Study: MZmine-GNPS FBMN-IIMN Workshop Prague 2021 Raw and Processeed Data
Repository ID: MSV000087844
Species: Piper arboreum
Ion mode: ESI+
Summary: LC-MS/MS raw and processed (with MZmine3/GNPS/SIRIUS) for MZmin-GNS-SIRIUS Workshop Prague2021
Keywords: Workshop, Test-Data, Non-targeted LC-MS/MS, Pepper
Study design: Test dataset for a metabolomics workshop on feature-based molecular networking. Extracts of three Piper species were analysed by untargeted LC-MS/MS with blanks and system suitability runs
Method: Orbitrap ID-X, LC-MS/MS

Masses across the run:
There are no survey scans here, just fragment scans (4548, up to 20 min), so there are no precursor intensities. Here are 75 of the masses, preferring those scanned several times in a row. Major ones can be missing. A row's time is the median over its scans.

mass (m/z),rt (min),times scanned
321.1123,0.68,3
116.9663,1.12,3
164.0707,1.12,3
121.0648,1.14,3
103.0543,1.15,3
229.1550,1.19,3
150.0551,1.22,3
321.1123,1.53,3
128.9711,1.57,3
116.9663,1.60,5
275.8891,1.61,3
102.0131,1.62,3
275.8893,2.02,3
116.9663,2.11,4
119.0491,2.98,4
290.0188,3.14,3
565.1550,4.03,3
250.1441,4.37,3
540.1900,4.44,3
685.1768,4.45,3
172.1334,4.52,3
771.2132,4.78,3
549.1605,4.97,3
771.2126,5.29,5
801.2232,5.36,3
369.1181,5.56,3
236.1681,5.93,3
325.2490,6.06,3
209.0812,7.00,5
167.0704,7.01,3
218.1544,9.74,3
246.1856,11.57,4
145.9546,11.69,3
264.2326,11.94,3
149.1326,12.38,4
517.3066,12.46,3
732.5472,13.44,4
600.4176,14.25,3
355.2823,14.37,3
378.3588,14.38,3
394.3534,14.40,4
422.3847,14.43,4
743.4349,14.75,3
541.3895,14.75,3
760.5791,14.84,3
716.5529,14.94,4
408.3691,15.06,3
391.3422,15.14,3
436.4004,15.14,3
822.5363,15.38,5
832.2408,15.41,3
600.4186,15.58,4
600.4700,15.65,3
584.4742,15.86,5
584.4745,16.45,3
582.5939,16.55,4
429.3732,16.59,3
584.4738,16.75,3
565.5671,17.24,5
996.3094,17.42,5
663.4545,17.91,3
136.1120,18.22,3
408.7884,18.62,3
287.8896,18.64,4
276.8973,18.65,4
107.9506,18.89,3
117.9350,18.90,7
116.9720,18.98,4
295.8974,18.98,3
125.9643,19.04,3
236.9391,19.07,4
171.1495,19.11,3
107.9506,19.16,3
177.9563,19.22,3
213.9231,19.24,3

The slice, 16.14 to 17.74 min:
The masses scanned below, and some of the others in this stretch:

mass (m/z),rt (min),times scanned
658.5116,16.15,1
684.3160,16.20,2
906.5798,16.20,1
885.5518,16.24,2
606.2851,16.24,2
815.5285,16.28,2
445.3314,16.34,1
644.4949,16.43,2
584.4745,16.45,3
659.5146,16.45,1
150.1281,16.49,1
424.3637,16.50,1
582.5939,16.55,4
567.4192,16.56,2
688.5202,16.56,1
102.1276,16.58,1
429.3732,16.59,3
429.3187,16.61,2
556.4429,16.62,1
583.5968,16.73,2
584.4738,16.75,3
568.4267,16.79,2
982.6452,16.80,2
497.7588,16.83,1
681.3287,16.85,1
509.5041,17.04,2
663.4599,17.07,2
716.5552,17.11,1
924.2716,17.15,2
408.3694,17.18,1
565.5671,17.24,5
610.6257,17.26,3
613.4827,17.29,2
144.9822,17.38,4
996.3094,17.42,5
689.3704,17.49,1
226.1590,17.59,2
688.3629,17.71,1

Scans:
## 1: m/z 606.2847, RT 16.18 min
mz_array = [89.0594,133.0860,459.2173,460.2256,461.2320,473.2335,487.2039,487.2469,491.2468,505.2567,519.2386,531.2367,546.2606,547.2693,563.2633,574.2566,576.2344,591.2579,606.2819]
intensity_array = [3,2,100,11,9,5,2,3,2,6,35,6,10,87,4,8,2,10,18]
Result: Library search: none. Formula candidates: C38H40NO6+, score 0.22; C30H44N3O8S+, score 0.11. Mass differences fit C2H4O2 to 546.2606, C6H10O4 to 460.2256.

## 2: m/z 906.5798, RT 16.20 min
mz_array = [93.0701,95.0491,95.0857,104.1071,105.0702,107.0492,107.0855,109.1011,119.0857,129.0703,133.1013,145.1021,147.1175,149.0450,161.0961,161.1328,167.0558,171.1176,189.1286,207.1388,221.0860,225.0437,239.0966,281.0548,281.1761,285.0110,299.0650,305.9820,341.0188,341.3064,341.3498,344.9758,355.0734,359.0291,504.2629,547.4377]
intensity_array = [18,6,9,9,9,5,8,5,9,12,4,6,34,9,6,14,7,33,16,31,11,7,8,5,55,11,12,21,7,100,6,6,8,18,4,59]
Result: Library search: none. Formula: undetermined. Small ions: 167.0558 C6H7N4O2+, 119.0857 C9H11+, 109.1011 C8H13+, 107.0855 C8H11+, 105.0702 C8H9+, 104.1071 C5H14NO+, 95.0857 C7H11+, 95.0491 C6H7O+, 93.0701 C7H9+.

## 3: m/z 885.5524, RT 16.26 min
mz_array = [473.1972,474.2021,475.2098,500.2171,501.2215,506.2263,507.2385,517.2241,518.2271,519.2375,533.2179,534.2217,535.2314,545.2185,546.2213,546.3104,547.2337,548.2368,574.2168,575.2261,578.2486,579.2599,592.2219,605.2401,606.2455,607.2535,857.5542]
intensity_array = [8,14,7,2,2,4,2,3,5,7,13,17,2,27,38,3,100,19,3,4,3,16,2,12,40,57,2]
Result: Ion formula probably C55H73N4O6+.
Peak assignments:
- 607.2535 C35H35N4O6+
- 606.2455 C35H34N4O6+•
- 605.2401 C35H33N4O6+
- 575.2261 C34H31N4O5+
- 533.2179 C32H29N4O4+
- 519.2375 C32H31N4O3+
- 518.2271 C29H32N3O6+
- 506.2263 C28H32N3O6+
- 474.2021 C27H28N3O5+
Ranked candidates for C55H72N4O6 [M+H]+:
- 0.16 Pheophytin-b, C=Cc1c(C)c2cc3nc(c4c5[nH]c(cc6nc(cc1[nH]2)C(C=O)=C6CC)c(C)c5C(=O)C4C(=O)OC)C(CCC(=O)OCC=C(C)CCCC(C)CCCC(C)CCCC(C)C)C3C
- 0.11 C=CC1=C(C)C2=NC1=CC1=NC(=CC3=NC4=C(C5=NC(=C2)C(C)C5CCC(=O)OCC=C(C)CCCC(C)CCCC(C)CCCC(C)C)C(O)(C(=O)OC)C(=O)C4=C3C)C(CC)=C1C
- 0.73 something else

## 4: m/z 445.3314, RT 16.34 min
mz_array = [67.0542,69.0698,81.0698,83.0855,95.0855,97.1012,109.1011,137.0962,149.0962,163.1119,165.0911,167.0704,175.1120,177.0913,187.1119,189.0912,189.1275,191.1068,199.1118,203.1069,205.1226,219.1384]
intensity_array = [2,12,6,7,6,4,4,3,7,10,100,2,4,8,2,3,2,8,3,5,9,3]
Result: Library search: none. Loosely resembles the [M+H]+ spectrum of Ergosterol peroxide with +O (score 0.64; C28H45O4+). Formula: undetermined. Small ions: 165.0911 C10H13O2+, 163.1119 C11H15O+, 149.0962 C10H13O+, 95.0855 C7H11+, 83.0855 C6H11+, 81.0698 C6H9+, 69.0698 C5H9+.

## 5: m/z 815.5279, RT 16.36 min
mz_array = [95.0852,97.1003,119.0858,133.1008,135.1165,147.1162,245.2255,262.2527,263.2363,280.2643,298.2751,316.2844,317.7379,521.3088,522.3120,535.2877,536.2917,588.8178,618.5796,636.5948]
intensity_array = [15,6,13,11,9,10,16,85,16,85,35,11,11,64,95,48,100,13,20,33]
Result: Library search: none. Formula: undetermined. Small ions: 147.1162 C11H15+, 135.1165 C10H15+, 133.1008 C10H13+, 119.0858 C9H11+, 97.1003 C7H13+, 95.0852 C7H11+.

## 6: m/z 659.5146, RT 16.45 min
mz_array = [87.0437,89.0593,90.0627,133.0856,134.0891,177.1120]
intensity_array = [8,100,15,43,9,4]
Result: C33H72NO11+; most likely C33H68O11 as [M+NH4]+. No structure assigned. The selected precursor is its M+1 isotope peak.

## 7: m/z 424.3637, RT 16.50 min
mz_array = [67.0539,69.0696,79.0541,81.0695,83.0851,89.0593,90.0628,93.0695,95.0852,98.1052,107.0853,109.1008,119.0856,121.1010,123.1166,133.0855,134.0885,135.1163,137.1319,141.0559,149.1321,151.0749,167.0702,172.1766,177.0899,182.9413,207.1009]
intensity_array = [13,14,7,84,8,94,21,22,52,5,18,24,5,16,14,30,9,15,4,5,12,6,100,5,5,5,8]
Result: Ion formula C22H50NO6+; adduct and structure open. This scan alone may not settle the call.
Peak assignments:
- 151.0749 C9H11O2+
- 149.1321 C11H17+
- 137.1319 C10H17+
- 135.1163 C10H15+
- 123.1166 C9H15+
- 121.1010 C9H13+
- 119.0856 C9H11+
- 109.1008 C8H13+
- 107.0853 C8H11+
- 95.0852 C7H11+
- 93.0695 C7H9+
- 83.0851 C6H11+
- 81.0695 C6H9+
- 79.0541 C6H7+
- 69.0696 C5H9+
- 67.0539 C5H7+

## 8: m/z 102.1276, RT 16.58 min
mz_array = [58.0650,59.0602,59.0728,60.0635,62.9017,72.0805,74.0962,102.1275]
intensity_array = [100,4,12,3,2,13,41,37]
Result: [M+H]+ of C6H15N, probably Triethylamine, CCN(CC)CC. Class: Organonitrogen compounds.
Peak assignments:
- 102.1275 C6H16N+ precursor
- 74.0962 C4H12N+ (loss of C2H4)
- 72.0805 C4H10N+ (loss of C2H6)
- 58.0650 C3H8N+ (loss of C3H8)
Ranked candidates for C6H15N [M+H]+:
- 0.81 Triethylamine, CCN(CC)CC
- 0.19 something else

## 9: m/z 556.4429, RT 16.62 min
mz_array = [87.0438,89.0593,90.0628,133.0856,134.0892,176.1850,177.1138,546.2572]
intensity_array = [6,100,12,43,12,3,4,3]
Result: Tentatively Octaethylene glycol monododecyl ether, CCCCCCCCCCCCOCCOCCOCCOCCOCCOCCOCCOCCO or a related isomer (C28H58O9, [M+NH4]+).
Peak assignments:
- 133.0856 C6H13O3+
- 89.0593 C4H9O2+
- 87.0438 C4H7O2+
Ranked candidates for C28H58O9 [M+NH4]+:
- 0.41 Octaethylene glycol monododecyl ether, CCCCCCCCCCCCOCCOCCOCCOCCOCCOCCOCCOCCO
- 0.59 something else

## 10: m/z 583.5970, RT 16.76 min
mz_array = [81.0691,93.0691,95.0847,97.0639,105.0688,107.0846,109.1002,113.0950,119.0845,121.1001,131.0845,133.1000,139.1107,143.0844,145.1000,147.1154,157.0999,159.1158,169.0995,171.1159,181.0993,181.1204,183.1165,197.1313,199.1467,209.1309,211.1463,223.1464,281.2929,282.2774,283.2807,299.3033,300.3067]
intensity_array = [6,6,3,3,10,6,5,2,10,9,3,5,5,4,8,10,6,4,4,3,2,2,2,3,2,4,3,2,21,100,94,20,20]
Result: Ion formula probably C36H76N3O2+. The selected precursor is its M+1 isotope peak.

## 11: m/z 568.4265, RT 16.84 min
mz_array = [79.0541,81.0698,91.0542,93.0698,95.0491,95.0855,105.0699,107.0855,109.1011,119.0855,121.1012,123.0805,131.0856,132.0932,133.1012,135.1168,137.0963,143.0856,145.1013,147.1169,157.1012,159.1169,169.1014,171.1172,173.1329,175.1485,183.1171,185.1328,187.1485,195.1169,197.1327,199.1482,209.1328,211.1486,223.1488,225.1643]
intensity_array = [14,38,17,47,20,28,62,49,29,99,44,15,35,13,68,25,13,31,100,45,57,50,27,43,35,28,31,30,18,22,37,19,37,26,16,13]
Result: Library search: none. Formula: undetermined. Small ions: 169.1014 C13H13+, 159.1169 C12H15+, 157.1012 C12H13+, 147.1169 C11H15+, 145.1013 C11H13+, 143.0856 C11H11+, 137.0963 C9H13O+, 135.1168 C10H15+, 133.1012 C10H13+, 131.0856 C10H11+, 123.0805 C8H11O+, 121.1012 C9H13+, 119.0855 C9H11+, 109.1011 C8H13+, 107.0855 C8H11+, 105.0699 C8H9+, 95.0855 C7H11+, 95.0491 C6H7O+, 93.0698 C7H9+, 91.0542 C7H7+, 81.0698 C6H9+, 79.0541 C6H7+.

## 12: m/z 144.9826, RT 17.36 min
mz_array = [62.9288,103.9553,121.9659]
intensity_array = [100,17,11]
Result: Reads as inorganic or metal-containing ion.

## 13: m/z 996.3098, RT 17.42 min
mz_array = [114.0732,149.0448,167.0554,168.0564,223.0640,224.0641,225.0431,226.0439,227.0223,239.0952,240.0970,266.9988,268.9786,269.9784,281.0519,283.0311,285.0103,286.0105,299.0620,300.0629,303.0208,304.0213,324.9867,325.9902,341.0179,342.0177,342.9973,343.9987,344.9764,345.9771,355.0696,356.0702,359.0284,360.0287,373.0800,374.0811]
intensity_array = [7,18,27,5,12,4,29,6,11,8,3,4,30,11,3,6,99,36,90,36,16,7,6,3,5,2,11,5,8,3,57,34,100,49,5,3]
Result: Reads as siloxane background ion.

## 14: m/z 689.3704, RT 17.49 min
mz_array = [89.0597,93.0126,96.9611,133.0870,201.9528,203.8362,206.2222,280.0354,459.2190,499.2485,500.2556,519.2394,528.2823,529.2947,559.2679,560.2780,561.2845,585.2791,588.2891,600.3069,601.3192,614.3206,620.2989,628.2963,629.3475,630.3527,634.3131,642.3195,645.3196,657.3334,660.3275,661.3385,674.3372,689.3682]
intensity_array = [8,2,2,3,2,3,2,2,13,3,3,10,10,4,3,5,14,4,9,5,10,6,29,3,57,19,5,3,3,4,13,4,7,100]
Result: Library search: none. Formula: undetermined. Mass differences fit C2H4O2 to 629.3475. Small ions: 89.0597 C4H9O2+.

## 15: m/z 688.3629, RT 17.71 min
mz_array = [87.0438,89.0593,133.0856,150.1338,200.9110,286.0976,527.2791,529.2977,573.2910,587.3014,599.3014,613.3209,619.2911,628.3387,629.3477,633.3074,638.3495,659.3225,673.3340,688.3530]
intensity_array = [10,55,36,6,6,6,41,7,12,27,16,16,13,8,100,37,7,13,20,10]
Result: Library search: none. Formula: undetermined. Small ions: 133.0856 C6H13O3+, 89.0593 C4H9O2+, 87.0438 C4H7O2+.

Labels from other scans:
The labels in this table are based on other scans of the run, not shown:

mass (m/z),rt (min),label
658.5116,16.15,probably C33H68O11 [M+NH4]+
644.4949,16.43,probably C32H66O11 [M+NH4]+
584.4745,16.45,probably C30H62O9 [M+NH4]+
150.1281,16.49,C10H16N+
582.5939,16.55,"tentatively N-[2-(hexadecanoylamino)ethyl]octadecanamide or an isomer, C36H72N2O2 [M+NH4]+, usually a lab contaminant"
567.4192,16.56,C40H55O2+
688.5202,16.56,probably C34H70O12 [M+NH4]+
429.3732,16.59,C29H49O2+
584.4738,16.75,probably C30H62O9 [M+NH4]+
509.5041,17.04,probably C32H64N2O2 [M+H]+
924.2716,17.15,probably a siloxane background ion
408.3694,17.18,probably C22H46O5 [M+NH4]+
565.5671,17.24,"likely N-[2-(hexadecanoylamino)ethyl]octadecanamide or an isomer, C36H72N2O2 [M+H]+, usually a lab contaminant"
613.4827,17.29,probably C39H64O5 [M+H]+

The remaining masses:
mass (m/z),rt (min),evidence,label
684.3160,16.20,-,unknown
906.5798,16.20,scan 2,unknown
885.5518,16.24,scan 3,tentatively C55H73N4O6+
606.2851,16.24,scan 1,unknown
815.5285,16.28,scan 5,unknown
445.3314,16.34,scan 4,unknown
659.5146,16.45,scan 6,perhaps an isotope peak of C33H72NO11+
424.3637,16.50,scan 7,probably C22H50NO6+
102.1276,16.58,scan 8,"likely Triethylamine, C6H15N [M+H]+, usually a lab contaminant"
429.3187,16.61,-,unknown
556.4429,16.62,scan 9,"tentatively Octaethylene glycol monododecyl ether or an isomer, C28H58O9 [M+NH4]+, usually a lab contaminant"
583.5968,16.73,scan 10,perhaps an isotope peak of C36H76N3O2+
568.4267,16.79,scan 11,unknown
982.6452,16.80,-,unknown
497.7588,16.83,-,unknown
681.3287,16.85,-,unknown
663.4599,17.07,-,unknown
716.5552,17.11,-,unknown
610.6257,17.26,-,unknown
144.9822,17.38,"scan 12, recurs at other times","probably an inorganic or metal-containing ion (perhaps background, or a peak's tail)"
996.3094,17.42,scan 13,probably a siloxane background ion
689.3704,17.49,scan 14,unknown
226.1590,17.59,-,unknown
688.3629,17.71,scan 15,unknown